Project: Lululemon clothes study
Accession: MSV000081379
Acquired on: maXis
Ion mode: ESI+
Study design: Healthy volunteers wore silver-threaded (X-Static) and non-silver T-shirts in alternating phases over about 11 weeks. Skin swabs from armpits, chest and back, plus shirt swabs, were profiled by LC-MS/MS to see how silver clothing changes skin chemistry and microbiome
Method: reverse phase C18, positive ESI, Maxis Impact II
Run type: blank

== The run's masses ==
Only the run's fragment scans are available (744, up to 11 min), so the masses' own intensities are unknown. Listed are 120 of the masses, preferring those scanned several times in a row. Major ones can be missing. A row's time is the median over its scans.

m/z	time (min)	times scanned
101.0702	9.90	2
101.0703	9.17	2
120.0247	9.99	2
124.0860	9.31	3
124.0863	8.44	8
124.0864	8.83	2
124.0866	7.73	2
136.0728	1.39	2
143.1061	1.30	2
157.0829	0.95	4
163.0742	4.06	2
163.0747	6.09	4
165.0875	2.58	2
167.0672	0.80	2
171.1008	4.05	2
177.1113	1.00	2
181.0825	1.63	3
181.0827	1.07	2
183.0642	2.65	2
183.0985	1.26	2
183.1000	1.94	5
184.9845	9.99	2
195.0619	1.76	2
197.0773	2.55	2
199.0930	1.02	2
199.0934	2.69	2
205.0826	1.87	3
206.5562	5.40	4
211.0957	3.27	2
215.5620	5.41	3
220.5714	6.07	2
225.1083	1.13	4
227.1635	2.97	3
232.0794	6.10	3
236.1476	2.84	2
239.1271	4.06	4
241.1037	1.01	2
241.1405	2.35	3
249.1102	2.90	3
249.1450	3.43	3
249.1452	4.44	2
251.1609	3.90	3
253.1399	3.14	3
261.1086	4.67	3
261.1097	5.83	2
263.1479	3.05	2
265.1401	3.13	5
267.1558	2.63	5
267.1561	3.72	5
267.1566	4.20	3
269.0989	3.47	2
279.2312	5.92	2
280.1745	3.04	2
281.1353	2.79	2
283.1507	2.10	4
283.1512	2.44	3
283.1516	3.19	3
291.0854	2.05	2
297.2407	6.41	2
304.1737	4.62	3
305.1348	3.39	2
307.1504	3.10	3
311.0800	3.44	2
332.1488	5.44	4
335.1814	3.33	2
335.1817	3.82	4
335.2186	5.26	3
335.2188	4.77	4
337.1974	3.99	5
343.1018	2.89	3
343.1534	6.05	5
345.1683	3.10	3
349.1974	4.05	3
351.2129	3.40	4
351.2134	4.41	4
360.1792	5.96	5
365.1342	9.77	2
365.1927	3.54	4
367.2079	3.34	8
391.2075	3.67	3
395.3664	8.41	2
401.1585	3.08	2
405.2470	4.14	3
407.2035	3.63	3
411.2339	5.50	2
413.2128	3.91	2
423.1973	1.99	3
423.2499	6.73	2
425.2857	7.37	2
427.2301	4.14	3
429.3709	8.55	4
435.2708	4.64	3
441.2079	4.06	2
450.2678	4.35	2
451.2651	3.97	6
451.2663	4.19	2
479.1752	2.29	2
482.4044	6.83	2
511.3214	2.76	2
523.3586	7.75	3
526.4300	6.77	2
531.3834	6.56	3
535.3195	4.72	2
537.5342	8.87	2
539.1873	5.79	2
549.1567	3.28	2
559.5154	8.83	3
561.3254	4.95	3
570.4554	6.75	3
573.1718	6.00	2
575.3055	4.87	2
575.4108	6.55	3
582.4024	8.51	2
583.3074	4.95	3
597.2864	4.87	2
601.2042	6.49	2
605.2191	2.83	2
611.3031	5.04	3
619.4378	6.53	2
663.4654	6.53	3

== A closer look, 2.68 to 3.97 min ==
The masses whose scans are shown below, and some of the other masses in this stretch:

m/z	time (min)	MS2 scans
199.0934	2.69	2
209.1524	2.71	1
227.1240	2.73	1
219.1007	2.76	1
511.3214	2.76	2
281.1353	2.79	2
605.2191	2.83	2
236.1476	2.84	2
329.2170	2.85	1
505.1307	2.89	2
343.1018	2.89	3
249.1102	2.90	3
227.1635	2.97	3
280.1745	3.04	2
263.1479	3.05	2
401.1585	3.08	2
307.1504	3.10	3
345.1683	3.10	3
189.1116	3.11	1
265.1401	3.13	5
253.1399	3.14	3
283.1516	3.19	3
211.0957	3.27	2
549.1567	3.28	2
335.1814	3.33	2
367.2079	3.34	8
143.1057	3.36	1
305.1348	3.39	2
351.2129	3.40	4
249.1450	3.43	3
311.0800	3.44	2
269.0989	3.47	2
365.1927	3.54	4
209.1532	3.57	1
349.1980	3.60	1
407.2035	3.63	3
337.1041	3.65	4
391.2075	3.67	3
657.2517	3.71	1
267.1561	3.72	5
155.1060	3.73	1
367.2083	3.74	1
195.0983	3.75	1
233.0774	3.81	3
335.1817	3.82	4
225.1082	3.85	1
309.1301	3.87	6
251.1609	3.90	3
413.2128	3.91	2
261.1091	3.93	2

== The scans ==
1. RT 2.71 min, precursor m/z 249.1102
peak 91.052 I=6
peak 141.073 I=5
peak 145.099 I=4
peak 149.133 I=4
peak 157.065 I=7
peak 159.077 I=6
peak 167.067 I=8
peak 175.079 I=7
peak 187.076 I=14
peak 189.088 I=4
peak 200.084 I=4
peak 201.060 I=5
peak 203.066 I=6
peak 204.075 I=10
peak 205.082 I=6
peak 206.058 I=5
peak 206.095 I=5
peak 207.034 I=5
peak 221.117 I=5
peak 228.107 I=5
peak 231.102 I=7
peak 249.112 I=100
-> Composition C14H17O4+; not identified further. This scan alone may not settle the call.

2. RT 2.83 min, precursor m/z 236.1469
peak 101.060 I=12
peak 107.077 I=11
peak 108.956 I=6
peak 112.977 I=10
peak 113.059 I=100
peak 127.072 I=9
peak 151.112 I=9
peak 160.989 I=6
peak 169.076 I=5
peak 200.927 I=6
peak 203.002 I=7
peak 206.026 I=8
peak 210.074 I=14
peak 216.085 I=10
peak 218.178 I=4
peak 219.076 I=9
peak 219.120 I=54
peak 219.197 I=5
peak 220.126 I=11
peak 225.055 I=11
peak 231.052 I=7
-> Composition C10H22NO5+; not identified further. This scan alone may not settle the call.
Peaks: m/z 101.060 C5H9O2+; m/z 113.059 C6H9O2+

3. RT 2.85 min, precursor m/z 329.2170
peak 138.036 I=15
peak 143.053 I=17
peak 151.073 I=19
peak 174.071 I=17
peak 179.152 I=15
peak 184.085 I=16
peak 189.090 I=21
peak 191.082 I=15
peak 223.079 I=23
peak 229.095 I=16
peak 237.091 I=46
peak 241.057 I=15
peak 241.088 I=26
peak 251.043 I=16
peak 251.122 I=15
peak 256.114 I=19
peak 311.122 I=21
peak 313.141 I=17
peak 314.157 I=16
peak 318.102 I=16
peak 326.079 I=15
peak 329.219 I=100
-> Best ion formula, uncertain: C15H29N4O4+. This scan alone may not settle the call. Much of the strong signal is not assigned to this ion.

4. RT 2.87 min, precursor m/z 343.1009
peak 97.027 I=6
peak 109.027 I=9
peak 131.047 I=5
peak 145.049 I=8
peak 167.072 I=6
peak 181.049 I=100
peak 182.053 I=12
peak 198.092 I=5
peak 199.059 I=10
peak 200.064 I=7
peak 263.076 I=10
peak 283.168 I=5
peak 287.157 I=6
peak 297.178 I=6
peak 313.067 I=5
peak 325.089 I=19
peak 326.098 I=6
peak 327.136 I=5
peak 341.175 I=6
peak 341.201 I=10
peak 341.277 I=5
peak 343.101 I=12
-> Best ion formula, uncertain: C15H19O9+.
Peaks: m/z 97.027 C5H5O2+; m/z 145.049 C6H9O4+; m/z 167.072 C9H11O3+; m/z 181.049 C9H9O4+; m/z 199.059 C9H11O5+; m/z 263.076 C10H15O8+ (loss of C5H4O); m/z 325.089 C15H17O8+ (loss of H2O); m/z 343.101 C15H19O9+ (precursor)

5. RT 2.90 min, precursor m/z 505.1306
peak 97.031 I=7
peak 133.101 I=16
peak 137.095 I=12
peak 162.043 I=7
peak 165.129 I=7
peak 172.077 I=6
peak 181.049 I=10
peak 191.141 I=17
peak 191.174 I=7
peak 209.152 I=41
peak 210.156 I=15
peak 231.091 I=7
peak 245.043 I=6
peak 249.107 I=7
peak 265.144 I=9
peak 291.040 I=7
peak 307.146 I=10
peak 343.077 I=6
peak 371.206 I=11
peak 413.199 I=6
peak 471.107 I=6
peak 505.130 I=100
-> Composition C22H26NaO12+; not identified further. This ion alone may not settle the call.
Peaks: m/z 133.101 C10H13+; m/z 165.129 C11H17O+; m/z 343.077 C16H16NaO7+; m/z 505.130 C22H26NaO12+ (precursor)

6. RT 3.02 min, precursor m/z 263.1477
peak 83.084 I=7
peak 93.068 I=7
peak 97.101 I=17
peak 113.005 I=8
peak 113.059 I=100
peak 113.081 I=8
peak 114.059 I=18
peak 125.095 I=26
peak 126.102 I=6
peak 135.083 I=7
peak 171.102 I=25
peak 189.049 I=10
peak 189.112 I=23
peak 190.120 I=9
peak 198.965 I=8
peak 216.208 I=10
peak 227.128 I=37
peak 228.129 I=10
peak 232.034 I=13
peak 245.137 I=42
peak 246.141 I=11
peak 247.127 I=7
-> Ion C12H23O6+, likely [M+H]+ of C12H22O6; structure open.
Peaks: m/z 83.084 C6H11+; m/z 93.068 C7H9+; m/z 97.101 C7H13+; m/z 113.059 C6H9O2+; m/z 125.095 C8H13O+; m/z 171.102 C9H15O3+ (loss of C3H8O3); m/z 189.112 C9H17O4+ (loss of C3H6O2); m/z 227.128 C12H19O4+ (loss of 2 H2O); m/z 245.137 C12H21O5+ (loss of H2O)

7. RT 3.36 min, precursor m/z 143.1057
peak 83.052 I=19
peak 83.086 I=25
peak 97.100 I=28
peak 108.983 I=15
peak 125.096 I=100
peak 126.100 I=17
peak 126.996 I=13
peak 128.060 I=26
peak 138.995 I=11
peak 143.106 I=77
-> Ion C8H15O2+, likely [M+H]+ of C8H14O2; structure open.
Peaks: m/z 83.086 C6H11+ (loss of C2H4O2); m/z 97.100 C7H13+ (loss of CH2O2); m/z 125.096 C8H13O+ (loss of H2O); m/z 143.106 C8H15O2+ (precursor)
Possible structures for C8H14O2 [M+H]+ (probability): gamma-Octanolactone, CCCCC1CCC(=O)O1 0.09; CCCC1CCCC(=O)O1 0.04; not listed 0.87

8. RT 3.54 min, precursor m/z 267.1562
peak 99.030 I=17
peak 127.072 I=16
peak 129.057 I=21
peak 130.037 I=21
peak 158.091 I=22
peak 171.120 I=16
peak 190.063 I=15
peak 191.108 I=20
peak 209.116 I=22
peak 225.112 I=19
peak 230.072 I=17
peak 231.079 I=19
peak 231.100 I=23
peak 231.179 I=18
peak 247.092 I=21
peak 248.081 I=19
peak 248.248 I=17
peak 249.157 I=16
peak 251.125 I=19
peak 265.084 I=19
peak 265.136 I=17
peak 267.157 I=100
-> Best ion formula, uncertain: C15H23O4+. This scan alone may not settle the call. Much of the strong signal is not assigned to this ion.

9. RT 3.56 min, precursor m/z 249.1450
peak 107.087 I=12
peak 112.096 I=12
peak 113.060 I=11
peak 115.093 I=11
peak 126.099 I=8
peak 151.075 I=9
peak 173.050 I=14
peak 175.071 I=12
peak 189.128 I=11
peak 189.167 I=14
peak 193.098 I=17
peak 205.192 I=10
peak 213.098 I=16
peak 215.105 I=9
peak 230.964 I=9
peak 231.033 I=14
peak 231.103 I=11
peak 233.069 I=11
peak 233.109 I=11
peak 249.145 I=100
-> Best ion formula, uncertain: C13H22NaO3+. This ion alone may not settle the call.

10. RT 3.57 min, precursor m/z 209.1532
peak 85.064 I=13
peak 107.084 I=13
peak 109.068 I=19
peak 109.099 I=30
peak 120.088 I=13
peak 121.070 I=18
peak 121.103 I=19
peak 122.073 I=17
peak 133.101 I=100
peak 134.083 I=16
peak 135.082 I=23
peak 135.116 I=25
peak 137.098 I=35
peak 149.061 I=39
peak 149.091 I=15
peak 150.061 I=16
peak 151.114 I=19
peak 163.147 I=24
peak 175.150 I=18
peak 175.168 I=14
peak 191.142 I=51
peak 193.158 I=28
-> Composition C13H21O2+; not identified further.
Peaks: m/z 85.064 C5H9O+; m/z 107.084 C8H11+; m/z 121.103 C9H13+ (loss of C4H8O2); m/z 133.101 C10H13+ (loss of C3H8O2); m/z 135.082 C9H11O+ (loss of C4H10O); m/z 135.116 C10H15+ (loss of C3H6O2); m/z 137.098 C9H13O+ (loss of C4H8O); m/z 163.147 C12H19+ (loss of CH2O2); m/z 191.142 C13H19O+ (loss of H2O)

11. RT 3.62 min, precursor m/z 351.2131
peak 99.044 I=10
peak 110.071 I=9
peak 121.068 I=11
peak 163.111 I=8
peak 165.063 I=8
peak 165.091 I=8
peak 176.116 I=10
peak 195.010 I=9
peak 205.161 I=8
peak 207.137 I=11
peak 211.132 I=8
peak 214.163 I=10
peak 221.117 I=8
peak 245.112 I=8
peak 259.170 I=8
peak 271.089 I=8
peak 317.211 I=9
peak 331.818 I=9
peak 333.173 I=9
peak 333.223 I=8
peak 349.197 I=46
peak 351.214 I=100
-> Best ion formula, uncertain: C20H31O5+. This scan alone may not settle the call.

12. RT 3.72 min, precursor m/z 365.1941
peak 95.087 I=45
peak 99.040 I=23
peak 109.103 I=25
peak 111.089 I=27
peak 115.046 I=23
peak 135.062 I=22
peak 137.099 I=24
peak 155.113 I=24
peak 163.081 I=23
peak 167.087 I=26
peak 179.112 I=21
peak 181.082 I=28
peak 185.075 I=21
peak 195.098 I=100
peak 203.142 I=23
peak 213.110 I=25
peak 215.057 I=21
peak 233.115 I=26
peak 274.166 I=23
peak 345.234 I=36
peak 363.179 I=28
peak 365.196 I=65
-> Precursor loses C6H10O5 to 203.142. By mass alone: 95.087 C7H11+.

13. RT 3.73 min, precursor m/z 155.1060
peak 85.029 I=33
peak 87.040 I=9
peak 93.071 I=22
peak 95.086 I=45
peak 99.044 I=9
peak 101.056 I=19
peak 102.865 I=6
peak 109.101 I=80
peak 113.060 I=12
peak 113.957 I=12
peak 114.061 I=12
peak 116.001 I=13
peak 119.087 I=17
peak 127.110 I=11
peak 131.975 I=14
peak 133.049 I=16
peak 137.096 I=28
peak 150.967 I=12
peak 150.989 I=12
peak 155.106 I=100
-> Ion C9H15O2+, likely [M+H]+ of C9H14O2; structure open. Likely class: Lactones.
Peaks: m/z 85.029 C4H5O2+ (loss of C5H10); m/z 93.071 C7H9+ (loss of C2H6O2); m/z 95.086 C7H11+ (loss of C2H4O2); m/z 99.044 C5H7O2+ (loss of C4H8); m/z 109.101 C8H13+ (loss of CH2O2); m/z 113.060 C6H9O2+ (loss of C3H6); m/z 119.087 C9H11+ (loss of 2 H2O); m/z 127.110 C8H15O+ (loss of CO); m/z 137.096 C9H13O+ (loss of H2O); m/z 155.106 C9H15O2+ (precursor)
Possible structures for C9H14O2 [M+H]+ (probability): Octahydrocoumarin, trans-(-)-, O=C1CCC2CCCCC2O1 0.33; 5-pent-1-enyloxolan-2-one, CCCC=CC1CCC(=O)O1 0.18; 5-(3-methylbut-1-enyl)oxolan-2-one, CC(C)C=CC1CCC(=O)O1 0.05; 5-(2,2-dimethylcyclopropyl)oxolan-2-one, CC1(C)CC1C1CCC(=O)O1 0.03; not listed 0.41

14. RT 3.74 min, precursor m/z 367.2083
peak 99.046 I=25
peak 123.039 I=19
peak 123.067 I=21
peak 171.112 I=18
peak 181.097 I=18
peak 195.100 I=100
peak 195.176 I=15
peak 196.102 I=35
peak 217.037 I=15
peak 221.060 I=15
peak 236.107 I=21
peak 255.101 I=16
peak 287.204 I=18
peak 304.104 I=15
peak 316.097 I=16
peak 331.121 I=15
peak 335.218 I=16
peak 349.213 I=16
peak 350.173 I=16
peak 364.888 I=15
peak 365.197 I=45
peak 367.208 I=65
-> By mass alone: 99.046 C5H7O2+.

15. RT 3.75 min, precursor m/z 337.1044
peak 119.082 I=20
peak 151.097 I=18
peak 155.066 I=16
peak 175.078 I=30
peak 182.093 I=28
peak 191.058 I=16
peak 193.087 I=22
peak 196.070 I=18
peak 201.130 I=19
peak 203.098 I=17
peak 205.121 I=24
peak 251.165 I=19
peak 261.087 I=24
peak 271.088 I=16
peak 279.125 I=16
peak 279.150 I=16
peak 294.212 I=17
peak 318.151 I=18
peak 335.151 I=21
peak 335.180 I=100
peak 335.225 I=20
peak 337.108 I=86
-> Best ion formula, uncertain: C18H18NaO5+. This ion alone may not settle the call. Much of the strong signal is not assigned to this ion.

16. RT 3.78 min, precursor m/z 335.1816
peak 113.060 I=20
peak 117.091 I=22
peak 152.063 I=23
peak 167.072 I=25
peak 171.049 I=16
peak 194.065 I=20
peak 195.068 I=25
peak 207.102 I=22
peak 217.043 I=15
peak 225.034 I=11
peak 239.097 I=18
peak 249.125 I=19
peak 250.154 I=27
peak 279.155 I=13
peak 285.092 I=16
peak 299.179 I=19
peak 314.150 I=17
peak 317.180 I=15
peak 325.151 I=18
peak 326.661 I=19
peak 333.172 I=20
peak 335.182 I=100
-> Best ion formula, uncertain: C14H27N2O7+. This ion alone may not settle the call.
Peaks: m/z 113.060 C6H9O2+; m/z 117.091 C6H13O2+; m/z 167.072 C9H11O3+; m/z 171.049 C4H11O7+; m/z 194.065 C6H12NO6+; m/z 207.102 C12H15O3+; m/z 249.125 C13H17N2O3+; m/z 279.155 C11H23N2O6+ (loss of C3H4O); m/z 335.182 C14H27N2O7+ (precursor)

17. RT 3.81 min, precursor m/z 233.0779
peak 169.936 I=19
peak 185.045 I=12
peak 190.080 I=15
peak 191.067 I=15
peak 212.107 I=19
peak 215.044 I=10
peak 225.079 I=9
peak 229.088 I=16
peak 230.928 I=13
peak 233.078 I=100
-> Best ion formula, uncertain: C11H14NaO4+. This ion alone may not settle the call.

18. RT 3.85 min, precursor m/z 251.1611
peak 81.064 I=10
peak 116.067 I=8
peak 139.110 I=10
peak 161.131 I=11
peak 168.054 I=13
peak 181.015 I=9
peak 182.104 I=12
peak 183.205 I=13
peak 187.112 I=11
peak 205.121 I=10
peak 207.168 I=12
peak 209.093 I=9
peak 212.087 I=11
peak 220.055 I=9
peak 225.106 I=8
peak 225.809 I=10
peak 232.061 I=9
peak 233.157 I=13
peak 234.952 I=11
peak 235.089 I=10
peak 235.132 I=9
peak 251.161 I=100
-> Best ion formula, uncertain: C15H23O3+. This scan alone may not settle the call.

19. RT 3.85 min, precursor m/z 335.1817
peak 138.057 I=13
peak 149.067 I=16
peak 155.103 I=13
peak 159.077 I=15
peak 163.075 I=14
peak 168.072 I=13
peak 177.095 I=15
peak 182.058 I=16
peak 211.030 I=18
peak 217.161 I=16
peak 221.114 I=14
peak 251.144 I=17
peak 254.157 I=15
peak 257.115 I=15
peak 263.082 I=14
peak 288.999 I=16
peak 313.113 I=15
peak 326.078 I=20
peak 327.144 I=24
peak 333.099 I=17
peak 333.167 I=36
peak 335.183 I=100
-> Best ion formula, uncertain: C17H28NaO5+. This ion alone may not settle the call. Much of the strong signal is not assigned to this ion.

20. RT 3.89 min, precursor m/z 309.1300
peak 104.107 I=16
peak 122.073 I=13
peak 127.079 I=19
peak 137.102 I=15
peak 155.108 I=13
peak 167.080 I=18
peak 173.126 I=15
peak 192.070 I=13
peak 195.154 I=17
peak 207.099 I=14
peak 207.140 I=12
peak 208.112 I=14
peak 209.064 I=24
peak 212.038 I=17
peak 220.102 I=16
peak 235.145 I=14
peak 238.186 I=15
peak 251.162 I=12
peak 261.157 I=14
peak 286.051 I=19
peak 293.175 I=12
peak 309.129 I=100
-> By mass alone: 155.108 C9H15O2+, 104.107 C5H14NO+. Often a marker: 104.107 (choline); isomers are possible.

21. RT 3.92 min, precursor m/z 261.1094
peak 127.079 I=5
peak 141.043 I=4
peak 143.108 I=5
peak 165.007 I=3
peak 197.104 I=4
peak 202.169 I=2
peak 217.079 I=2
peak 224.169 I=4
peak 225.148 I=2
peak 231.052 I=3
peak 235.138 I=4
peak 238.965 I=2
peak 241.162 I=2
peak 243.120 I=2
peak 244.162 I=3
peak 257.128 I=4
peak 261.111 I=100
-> Best ion formula, uncertain: C13H18NaO4+. This ion alone may not settle the call.

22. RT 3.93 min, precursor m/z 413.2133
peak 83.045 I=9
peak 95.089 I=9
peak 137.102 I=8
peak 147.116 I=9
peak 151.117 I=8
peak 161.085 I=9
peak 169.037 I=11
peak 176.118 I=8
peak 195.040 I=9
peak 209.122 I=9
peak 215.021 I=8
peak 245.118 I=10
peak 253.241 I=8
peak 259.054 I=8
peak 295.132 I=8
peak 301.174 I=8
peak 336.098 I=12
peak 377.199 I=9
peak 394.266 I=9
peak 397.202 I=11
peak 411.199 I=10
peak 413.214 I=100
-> Composition C19H34NaO8+; not identified further. This ion alone may not settle the call.

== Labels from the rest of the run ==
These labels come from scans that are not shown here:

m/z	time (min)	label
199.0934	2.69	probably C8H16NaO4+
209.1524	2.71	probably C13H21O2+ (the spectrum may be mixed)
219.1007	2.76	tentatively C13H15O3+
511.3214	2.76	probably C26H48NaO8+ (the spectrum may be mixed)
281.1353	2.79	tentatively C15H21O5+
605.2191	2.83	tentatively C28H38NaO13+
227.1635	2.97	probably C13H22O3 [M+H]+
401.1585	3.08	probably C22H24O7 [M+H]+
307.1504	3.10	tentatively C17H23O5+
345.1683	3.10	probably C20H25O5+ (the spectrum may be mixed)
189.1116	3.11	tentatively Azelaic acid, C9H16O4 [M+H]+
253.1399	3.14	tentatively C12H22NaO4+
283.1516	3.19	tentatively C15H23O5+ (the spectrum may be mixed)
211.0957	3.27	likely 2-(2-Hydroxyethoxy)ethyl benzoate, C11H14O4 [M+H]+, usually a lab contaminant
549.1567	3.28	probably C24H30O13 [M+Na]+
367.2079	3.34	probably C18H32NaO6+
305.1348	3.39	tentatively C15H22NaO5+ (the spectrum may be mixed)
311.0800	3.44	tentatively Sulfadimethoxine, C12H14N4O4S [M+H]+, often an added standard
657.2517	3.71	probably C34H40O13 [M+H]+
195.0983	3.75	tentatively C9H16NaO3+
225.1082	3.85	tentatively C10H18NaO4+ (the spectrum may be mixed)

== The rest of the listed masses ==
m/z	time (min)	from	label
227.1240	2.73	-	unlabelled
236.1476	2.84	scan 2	probably C10H22NO5+
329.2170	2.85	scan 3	tentatively C15H29N4O4+ (the spectrum may be mixed)
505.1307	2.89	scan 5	probably C22H26NaO12+
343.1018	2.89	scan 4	tentatively C15H19O9+
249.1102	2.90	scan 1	probably C14H17O4+
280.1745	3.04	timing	probably [M+NH4]+ of the molecule that gives 263.1479 (C12H22O6)
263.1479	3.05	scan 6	probably C12H22O6 [M+H]+
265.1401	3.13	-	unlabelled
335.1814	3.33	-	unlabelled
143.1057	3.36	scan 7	probably C8H14O2 [M+H]+
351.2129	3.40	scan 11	tentatively C20H31O5+
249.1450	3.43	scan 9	tentatively C13H22NaO3+
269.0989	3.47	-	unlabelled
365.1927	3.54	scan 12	unlabelled
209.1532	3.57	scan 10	C13H21O2+
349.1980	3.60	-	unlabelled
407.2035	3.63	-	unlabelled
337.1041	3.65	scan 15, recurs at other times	tentatively C18H18NaO5+ (the spectrum may be mixed) (perhaps background, or a peak's tail)
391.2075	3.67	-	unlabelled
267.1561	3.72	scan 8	tentatively C15H23O4+ (the spectrum may be mixed)
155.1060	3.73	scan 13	probably C9H14O2 [M+H]+
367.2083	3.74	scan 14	unlabelled
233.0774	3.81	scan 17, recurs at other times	tentatively C11H14NaO4+ (perhaps background, or a peak's tail)
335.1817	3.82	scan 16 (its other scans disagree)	tentatively C14H27N2O7+
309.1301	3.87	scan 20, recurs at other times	unlabelled (perhaps background, or a peak's tail)
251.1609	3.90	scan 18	tentatively C15H23O3+
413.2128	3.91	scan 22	probably C19H34NaO8+
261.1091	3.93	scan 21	tentatively C13H18NaO4+

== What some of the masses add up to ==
- At 3.05 min, 2 masses probably come from one molecule, C12H22O6: 263.1479 [M+H]+ and 280.1745 [M+NH4]+.